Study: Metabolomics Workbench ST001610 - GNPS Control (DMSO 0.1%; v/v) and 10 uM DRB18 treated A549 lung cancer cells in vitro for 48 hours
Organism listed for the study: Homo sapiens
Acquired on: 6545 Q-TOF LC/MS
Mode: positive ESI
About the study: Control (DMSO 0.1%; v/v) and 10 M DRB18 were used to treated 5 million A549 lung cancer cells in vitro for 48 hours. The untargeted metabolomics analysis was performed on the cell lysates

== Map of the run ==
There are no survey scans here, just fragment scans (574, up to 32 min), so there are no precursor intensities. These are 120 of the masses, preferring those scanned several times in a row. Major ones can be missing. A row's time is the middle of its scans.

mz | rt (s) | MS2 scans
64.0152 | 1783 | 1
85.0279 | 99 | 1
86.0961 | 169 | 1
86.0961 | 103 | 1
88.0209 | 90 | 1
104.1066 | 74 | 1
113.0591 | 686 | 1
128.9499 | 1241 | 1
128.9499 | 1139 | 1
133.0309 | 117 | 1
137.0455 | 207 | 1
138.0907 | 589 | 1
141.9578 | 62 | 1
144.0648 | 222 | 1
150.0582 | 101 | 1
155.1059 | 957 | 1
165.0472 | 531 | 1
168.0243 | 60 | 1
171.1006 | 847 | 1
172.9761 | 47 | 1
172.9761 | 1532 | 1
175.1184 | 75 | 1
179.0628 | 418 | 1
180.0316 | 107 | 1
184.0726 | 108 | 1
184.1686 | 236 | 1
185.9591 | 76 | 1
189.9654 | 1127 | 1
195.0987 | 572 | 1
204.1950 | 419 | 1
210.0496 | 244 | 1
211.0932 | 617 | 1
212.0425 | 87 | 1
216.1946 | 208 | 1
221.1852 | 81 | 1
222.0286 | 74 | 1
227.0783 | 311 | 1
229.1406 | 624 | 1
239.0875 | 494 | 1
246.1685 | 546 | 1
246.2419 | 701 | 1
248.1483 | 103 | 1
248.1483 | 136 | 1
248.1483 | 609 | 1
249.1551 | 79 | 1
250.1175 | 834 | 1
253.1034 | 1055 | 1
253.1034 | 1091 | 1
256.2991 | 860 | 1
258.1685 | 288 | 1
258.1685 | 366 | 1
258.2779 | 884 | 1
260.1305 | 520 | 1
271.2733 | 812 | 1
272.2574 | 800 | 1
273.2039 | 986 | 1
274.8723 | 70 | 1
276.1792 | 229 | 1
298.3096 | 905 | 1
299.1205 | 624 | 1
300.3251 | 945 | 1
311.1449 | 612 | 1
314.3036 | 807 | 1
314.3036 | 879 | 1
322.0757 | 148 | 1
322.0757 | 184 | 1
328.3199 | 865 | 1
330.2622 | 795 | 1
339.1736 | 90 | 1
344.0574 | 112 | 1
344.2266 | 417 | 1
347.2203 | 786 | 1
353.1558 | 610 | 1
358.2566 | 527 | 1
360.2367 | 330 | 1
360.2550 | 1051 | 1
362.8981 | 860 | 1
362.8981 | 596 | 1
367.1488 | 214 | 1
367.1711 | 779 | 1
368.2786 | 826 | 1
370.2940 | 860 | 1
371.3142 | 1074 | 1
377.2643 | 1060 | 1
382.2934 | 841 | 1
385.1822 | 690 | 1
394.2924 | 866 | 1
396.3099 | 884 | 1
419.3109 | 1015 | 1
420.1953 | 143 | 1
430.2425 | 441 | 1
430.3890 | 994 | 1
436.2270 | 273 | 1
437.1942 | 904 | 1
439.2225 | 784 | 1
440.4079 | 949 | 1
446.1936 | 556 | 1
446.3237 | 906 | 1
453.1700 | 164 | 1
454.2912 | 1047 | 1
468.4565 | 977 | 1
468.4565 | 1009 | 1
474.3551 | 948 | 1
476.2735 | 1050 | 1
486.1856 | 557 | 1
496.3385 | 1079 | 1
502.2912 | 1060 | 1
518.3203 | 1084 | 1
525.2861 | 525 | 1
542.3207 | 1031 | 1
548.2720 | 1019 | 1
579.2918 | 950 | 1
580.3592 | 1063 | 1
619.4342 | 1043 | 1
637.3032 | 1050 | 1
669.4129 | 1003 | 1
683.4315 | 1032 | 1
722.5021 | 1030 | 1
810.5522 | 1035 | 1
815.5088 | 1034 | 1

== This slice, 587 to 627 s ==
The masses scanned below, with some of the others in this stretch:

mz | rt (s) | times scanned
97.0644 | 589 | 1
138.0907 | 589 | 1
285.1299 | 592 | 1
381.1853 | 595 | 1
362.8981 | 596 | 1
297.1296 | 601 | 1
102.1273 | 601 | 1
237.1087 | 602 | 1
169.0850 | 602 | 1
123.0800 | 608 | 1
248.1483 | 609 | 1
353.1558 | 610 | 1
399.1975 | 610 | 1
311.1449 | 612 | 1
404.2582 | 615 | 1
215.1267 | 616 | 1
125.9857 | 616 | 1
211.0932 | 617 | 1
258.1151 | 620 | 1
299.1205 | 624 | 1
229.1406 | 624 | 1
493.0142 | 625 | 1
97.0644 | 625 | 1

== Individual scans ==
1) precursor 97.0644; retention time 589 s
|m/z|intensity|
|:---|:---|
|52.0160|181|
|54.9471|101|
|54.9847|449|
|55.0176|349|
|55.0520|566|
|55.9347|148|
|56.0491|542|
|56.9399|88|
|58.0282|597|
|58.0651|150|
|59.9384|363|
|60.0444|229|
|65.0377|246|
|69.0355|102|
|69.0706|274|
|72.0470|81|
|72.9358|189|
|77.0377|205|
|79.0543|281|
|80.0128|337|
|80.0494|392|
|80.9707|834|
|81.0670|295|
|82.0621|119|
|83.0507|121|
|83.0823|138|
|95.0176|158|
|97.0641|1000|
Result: Ion formula probably C6H9O+. Much of the strong signal is not assigned to this ion.

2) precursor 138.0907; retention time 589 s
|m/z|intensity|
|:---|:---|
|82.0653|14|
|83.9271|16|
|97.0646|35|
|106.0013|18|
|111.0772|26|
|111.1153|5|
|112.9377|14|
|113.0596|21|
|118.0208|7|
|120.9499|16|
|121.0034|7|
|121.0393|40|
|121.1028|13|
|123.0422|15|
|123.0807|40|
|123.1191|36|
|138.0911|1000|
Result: Ion formula probably C8H12NO+.

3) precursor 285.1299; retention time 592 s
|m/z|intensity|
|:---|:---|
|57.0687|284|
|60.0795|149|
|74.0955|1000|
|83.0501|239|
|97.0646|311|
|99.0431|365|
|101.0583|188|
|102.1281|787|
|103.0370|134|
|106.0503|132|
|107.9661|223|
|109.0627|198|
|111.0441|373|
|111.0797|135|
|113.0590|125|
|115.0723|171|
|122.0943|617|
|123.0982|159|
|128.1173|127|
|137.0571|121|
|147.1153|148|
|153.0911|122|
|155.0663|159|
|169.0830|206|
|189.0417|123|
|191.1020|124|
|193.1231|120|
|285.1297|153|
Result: Small ions: 128.1173 C6H14N3+, 106.0503 C3H8NO3+, 83.0501 C5H7O+, 74.0955 C4H12N+, 60.0795 C3H10N+, 57.0687 C4H9+. No confident formula. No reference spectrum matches.

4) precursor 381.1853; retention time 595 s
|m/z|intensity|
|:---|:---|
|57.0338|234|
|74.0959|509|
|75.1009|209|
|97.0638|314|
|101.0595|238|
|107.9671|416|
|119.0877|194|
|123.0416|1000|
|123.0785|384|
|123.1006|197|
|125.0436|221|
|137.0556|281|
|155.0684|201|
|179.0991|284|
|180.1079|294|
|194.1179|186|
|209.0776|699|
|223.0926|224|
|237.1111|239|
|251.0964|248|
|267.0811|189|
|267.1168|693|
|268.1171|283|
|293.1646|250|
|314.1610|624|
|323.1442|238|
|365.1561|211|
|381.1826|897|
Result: Small ions: 74.0959 C4H12N+, 57.0338 C3H5O+. No confident formula. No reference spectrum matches.

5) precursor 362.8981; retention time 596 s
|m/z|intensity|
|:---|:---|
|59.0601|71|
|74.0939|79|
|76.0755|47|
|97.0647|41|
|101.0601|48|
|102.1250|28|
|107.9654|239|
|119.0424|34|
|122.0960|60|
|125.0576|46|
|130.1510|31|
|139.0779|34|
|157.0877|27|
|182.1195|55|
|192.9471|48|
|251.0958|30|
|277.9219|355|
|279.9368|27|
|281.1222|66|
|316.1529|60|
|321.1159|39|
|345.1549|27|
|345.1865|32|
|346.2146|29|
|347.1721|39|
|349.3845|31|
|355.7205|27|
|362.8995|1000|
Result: Small ions: 122.0960 C8H12N+, 76.0755 C3H10NO+, 59.0601 C2H7N2+. No confident formula. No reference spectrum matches.

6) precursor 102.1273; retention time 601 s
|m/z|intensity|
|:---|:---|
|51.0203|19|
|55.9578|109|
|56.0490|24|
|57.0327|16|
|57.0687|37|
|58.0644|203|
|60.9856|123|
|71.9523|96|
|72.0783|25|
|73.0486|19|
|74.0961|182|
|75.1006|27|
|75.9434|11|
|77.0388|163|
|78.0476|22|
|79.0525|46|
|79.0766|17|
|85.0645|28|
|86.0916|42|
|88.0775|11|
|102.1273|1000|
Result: Likely formula C6H15N ([M+H]+, ion C6H16N+).

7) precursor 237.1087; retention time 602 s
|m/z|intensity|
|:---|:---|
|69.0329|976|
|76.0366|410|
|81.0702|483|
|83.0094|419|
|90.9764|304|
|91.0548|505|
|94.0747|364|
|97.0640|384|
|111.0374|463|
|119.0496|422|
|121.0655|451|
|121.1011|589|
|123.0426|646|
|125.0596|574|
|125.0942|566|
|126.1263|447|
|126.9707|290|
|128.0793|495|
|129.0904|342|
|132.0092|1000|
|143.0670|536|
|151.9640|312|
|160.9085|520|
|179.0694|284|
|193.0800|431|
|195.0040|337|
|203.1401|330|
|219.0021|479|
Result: Ion formula probably C11H18NaO4+. This spectrum alone may not be enough to confirm it.

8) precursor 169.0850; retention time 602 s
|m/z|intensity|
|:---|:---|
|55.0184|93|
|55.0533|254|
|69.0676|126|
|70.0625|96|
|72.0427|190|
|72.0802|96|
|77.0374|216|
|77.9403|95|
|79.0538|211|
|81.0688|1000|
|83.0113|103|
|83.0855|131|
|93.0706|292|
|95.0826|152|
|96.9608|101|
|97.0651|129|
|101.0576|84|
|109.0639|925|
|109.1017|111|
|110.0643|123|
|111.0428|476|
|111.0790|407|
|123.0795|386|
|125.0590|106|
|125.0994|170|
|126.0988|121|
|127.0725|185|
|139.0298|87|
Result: Ion formula probably C9H13O3+. This spectrum alone may not be enough to confirm it.
Peaks: 125.0590: C7H9O2+ (loss of C2H4O); 123.0795: C8H11O+ (loss of CH2O2); 111.0428: C6H7O2+ (loss of C3H6O); 109.0639: C7H9O+ (loss of C2H4O2); 97.0651: C6H9O+ (loss of C3H4O2); 93.0706: C7H9+ (loss of C2H4O3); 83.0855: C6H11+ (loss of C3H2O3); 81.0688: C6H9+ (loss of C3H4O3); 79.0538: C6H7+ (loss of C3H6O3); 77.0374: C6H5+ (loss of C3H8O3); 55.0533: C4H7+; 55.0184: C3H3O+
Chance of each structure for C9H12O3 [M+H]+: 8% 3,5-dimethyl-5-(2-oxopropyl)furan-2-one, CC(=O)CC1(C)C=C(C)C(=O)O1; 7% 3-methyl-2-(3-oxobutyl)-2H-furan-5-one, CC(=O)CCC1OC(=O)C=C1C; 3% 2-(3-oxobutyl)cyclopentane-1,3-dione, CC(=O)CCC1C(=O)CCC1=O; 3% CC(=O)CCC1=C(C)COC1=O (in silico); 79% something else

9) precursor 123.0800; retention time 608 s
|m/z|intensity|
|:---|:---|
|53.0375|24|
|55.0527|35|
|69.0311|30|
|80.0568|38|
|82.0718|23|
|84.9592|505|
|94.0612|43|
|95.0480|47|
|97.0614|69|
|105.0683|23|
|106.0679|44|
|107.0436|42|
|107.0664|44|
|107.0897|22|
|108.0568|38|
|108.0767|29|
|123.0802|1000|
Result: Likely formula C8H10O ([M+H]+, ion C8H11O+).

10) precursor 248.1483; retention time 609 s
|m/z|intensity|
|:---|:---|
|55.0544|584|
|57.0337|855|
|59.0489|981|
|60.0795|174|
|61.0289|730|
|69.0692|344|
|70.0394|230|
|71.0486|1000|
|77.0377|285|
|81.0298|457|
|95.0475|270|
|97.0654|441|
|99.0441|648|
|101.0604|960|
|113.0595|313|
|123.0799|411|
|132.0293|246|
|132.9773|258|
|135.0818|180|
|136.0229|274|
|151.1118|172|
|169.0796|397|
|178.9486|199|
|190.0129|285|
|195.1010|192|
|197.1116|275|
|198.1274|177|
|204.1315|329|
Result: Ion formula probably C11H22NO5+.
Peaks: 195.1010: C11H15O3+ (loss of 2 H2O + NH3); 151.1118: C10H15O+; 123.0799: C8H11O+; 113.0595: C6H9O2+; 101.0604: C5H9O2+; 99.0441: C5H7O2+; 97.0654: C6H9O+; 77.0377: C6H5+; 71.0486: C4H7O+; 69.0692: C5H9+; 61.0289: C2H5O2+; 59.0489: C3H7O+; 57.0337: C3H5O+; 55.0544: C4H7+

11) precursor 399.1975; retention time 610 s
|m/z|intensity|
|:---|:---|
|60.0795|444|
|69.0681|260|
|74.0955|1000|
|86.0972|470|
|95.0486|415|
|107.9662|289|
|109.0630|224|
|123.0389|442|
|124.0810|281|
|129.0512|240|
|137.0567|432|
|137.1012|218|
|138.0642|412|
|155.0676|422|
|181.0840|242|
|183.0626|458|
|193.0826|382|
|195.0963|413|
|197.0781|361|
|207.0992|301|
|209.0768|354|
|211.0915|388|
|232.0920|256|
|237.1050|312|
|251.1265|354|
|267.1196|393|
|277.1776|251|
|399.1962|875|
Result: Small ions: 86.0972 C5H12N+, 74.0955 C4H12N+, 60.0795 C3H10N+. Commonly read as 86.0972 (leucine or isoleucine immonium), though other structures fit. No confident formula. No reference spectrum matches.

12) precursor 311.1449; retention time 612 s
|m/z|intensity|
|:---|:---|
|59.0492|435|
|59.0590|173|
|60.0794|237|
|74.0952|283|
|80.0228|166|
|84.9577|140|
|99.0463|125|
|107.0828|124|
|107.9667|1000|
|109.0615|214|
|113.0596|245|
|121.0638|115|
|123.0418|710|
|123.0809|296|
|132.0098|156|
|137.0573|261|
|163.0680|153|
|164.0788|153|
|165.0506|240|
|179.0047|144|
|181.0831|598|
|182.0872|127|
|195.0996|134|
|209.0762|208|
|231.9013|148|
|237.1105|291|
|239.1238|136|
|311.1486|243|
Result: Ion formula probably C14H24NaO6+. This spectrum alone may not be enough to confirm it.
Peaks: 311.1486: precursor; 239.1238: C11H20NaO4+ (loss of C3H4O2); 195.0996: C9H16NaO3+; 181.0831: C8H14NaO3+; 137.0573: C6H10NaO2+; 123.0809: C8H11O+; 123.0418: C5H8NaO2+; 121.0638: C8H9O+; 113.0596: C6H9O2+; 109.0615: C5H10NaO+; 59.0492: C3H7O+

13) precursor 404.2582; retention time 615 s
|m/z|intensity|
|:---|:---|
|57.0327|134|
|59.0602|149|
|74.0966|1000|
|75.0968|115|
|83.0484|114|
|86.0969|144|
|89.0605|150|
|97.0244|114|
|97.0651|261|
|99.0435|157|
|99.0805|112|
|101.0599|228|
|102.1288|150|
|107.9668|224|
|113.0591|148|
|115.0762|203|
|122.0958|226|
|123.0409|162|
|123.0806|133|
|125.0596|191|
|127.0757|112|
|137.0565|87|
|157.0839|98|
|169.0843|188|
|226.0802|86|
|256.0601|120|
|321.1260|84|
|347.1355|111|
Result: Small ions: 122.0958 C8H12N+, 115.0762 C6H11O2+, 102.1288 C6H16N+, 89.0605 C4H9O2+, 86.0969 C5H12N+, 74.0966 C4H12N+, 59.0602 C2H7N2+, 57.0327 C3H5O+. Commonly read as 89.0605 (polyethylene glycol unit), though other structures fit. No confident formula. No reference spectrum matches.

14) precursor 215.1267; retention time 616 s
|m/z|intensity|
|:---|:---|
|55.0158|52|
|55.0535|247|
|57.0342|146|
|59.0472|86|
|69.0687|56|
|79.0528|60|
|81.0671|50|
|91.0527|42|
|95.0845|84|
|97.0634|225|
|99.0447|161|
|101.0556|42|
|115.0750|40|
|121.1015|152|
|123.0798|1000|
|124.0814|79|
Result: Ion formula probably C11H19O4+. This spectrum alone may not be enough to confirm it.
Peaks: 123.0798: C8H11O+ (loss of C3H8O3); 121.1015: C9H13+ (loss of C2H6O4); 115.0750: C6H11O2+; 99.0447: C5H7O2+; 95.0845: C7H11+; 69.0687: C5H9+; 57.0342: C3H5O+; 55.0535: C4H7+

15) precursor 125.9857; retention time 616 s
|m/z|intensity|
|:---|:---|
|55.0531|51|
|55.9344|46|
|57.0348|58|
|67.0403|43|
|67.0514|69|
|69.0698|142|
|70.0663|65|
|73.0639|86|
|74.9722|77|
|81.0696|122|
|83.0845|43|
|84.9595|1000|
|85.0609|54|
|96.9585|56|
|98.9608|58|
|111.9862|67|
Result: No confident formula. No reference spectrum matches.

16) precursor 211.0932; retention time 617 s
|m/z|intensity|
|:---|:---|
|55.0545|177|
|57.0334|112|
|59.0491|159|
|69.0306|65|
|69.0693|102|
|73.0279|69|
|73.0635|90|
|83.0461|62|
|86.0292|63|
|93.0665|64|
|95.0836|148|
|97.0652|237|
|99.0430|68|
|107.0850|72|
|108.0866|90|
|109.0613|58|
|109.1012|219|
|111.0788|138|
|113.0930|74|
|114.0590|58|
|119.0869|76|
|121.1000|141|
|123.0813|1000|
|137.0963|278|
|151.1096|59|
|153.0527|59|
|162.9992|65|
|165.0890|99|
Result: Small ions: 109.1012 C8H13+, 73.0279 C3H5O2+, 69.0693 C5H9+, 59.0491 C3H7O+, 57.0334 C3H5O+, 55.0545 C4H7+. Ranked ion formulas (unconfirmed): C9H16NaO4+, score 0.11. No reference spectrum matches.

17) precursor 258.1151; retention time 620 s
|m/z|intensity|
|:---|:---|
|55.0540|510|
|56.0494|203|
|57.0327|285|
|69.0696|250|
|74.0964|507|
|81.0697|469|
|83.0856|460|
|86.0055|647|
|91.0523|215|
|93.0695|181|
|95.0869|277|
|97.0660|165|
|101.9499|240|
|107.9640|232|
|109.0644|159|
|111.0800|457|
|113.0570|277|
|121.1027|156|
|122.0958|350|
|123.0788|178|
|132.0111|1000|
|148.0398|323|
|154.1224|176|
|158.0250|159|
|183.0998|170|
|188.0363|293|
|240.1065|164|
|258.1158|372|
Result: Likely formula C12H19NO3S ([M+H]+, ion C12H20NO3S+).
Peaks: 258.1158: precursor; 240.1065: C12H18NO2S+ (loss of H2O); 188.0363: C7H10NO3S+ (loss of C5H10); 154.1224: C9H16NO+; 132.0111: C4H6NO2S+; 122.0958: C8H12N+; 111.0800: C7H11O+; 109.0644: C7H9O+; 93.0695: C7H9+; 86.0055: C3H4NS+; 83.0856: C6H11+; 81.0697: C6H9+; 74.0964: C4H12N+; 69.0696: C5H9+; 57.0327: C3H5O+; 56.0494: C3H6N+; 55.0540: C4H7+

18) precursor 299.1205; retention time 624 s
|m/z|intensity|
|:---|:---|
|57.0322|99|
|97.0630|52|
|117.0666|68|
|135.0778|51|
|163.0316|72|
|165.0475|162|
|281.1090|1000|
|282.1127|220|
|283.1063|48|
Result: Likely formula C17H18N2OS ([M+H]+, ion C17H19N2OS+). Class: Benzimidazoles.
Peaks: 281.1090: C17H17N2S+ (loss of H2O); 165.0475: C8H9N2S+; 163.0316: C8H7N2S+; 57.0322: C3H5O+
Chance of each structure for C17H18N2OS [M+H]+: 23% Cc1ccc2nc(SCC(C)(O)c3ccccc3)[nH]c2c1; 77% something else

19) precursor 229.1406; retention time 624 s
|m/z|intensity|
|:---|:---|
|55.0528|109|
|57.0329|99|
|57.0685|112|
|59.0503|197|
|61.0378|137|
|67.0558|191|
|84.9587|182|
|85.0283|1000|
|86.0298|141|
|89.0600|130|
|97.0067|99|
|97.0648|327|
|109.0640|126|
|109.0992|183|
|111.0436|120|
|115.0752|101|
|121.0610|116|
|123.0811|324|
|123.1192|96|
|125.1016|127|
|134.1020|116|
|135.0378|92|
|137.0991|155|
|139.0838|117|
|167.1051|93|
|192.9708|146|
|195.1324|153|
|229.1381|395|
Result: Small ions: 89.0600 C4H9O2+, 59.0503 C3H7O+. No confident formula. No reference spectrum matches.

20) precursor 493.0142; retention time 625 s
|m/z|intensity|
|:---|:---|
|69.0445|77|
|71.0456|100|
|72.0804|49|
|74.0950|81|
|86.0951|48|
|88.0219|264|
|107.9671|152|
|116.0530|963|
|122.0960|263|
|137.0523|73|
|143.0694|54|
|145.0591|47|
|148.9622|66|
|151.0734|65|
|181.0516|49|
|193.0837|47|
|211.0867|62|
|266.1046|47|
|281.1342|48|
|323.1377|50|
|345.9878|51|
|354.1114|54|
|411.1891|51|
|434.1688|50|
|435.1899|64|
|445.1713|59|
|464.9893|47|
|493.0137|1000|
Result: Small ions: 122.0960 C8H12N+, 72.0804 C4H10N+, 69.0445 C3H5N2+. No confident formula. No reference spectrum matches.

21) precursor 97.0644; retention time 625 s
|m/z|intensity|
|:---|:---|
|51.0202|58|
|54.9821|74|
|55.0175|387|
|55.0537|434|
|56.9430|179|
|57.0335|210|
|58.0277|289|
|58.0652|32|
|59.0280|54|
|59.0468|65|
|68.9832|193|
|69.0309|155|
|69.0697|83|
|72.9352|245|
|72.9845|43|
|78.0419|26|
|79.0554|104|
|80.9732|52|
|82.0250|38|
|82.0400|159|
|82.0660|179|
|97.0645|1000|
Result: Ion formula C6H9O+; adduct and structure open.

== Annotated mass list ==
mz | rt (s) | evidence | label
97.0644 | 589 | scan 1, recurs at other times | tentatively C6H9O+ (the spectrum may be mixed) (perhaps background, or a peak's tail)
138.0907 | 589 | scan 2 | tentatively C8H12NO+
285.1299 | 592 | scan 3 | no label
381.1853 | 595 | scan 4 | no label
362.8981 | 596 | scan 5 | no label
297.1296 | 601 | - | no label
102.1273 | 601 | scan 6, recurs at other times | probably C6H15N [M+H]+ (perhaps background, or a peak's tail)
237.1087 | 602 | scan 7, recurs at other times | tentatively C11H18NaO4+ (perhaps background, or a peak's tail)
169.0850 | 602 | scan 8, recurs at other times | tentatively C9H13O3+ (perhaps background, or a peak's tail)
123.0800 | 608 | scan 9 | probably C8H10O [M+H]+
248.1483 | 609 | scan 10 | tentatively C11H22NO5+
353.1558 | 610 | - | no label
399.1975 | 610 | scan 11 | no label
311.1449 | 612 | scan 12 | tentatively C14H24NaO6+
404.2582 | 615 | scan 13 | no label
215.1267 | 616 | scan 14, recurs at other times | tentatively C11H19O4+ (perhaps background, or a peak's tail)
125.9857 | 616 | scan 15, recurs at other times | no label (perhaps background, or a peak's tail)
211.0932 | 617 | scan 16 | no label
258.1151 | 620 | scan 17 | probably C12H19NO3S [M+H]+
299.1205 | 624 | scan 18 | probably C17H18N2OS [M+H]+
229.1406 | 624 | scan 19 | no label
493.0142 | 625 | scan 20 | no label
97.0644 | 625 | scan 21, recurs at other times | probably C6H9O+ (perhaps background, or a peak's tail)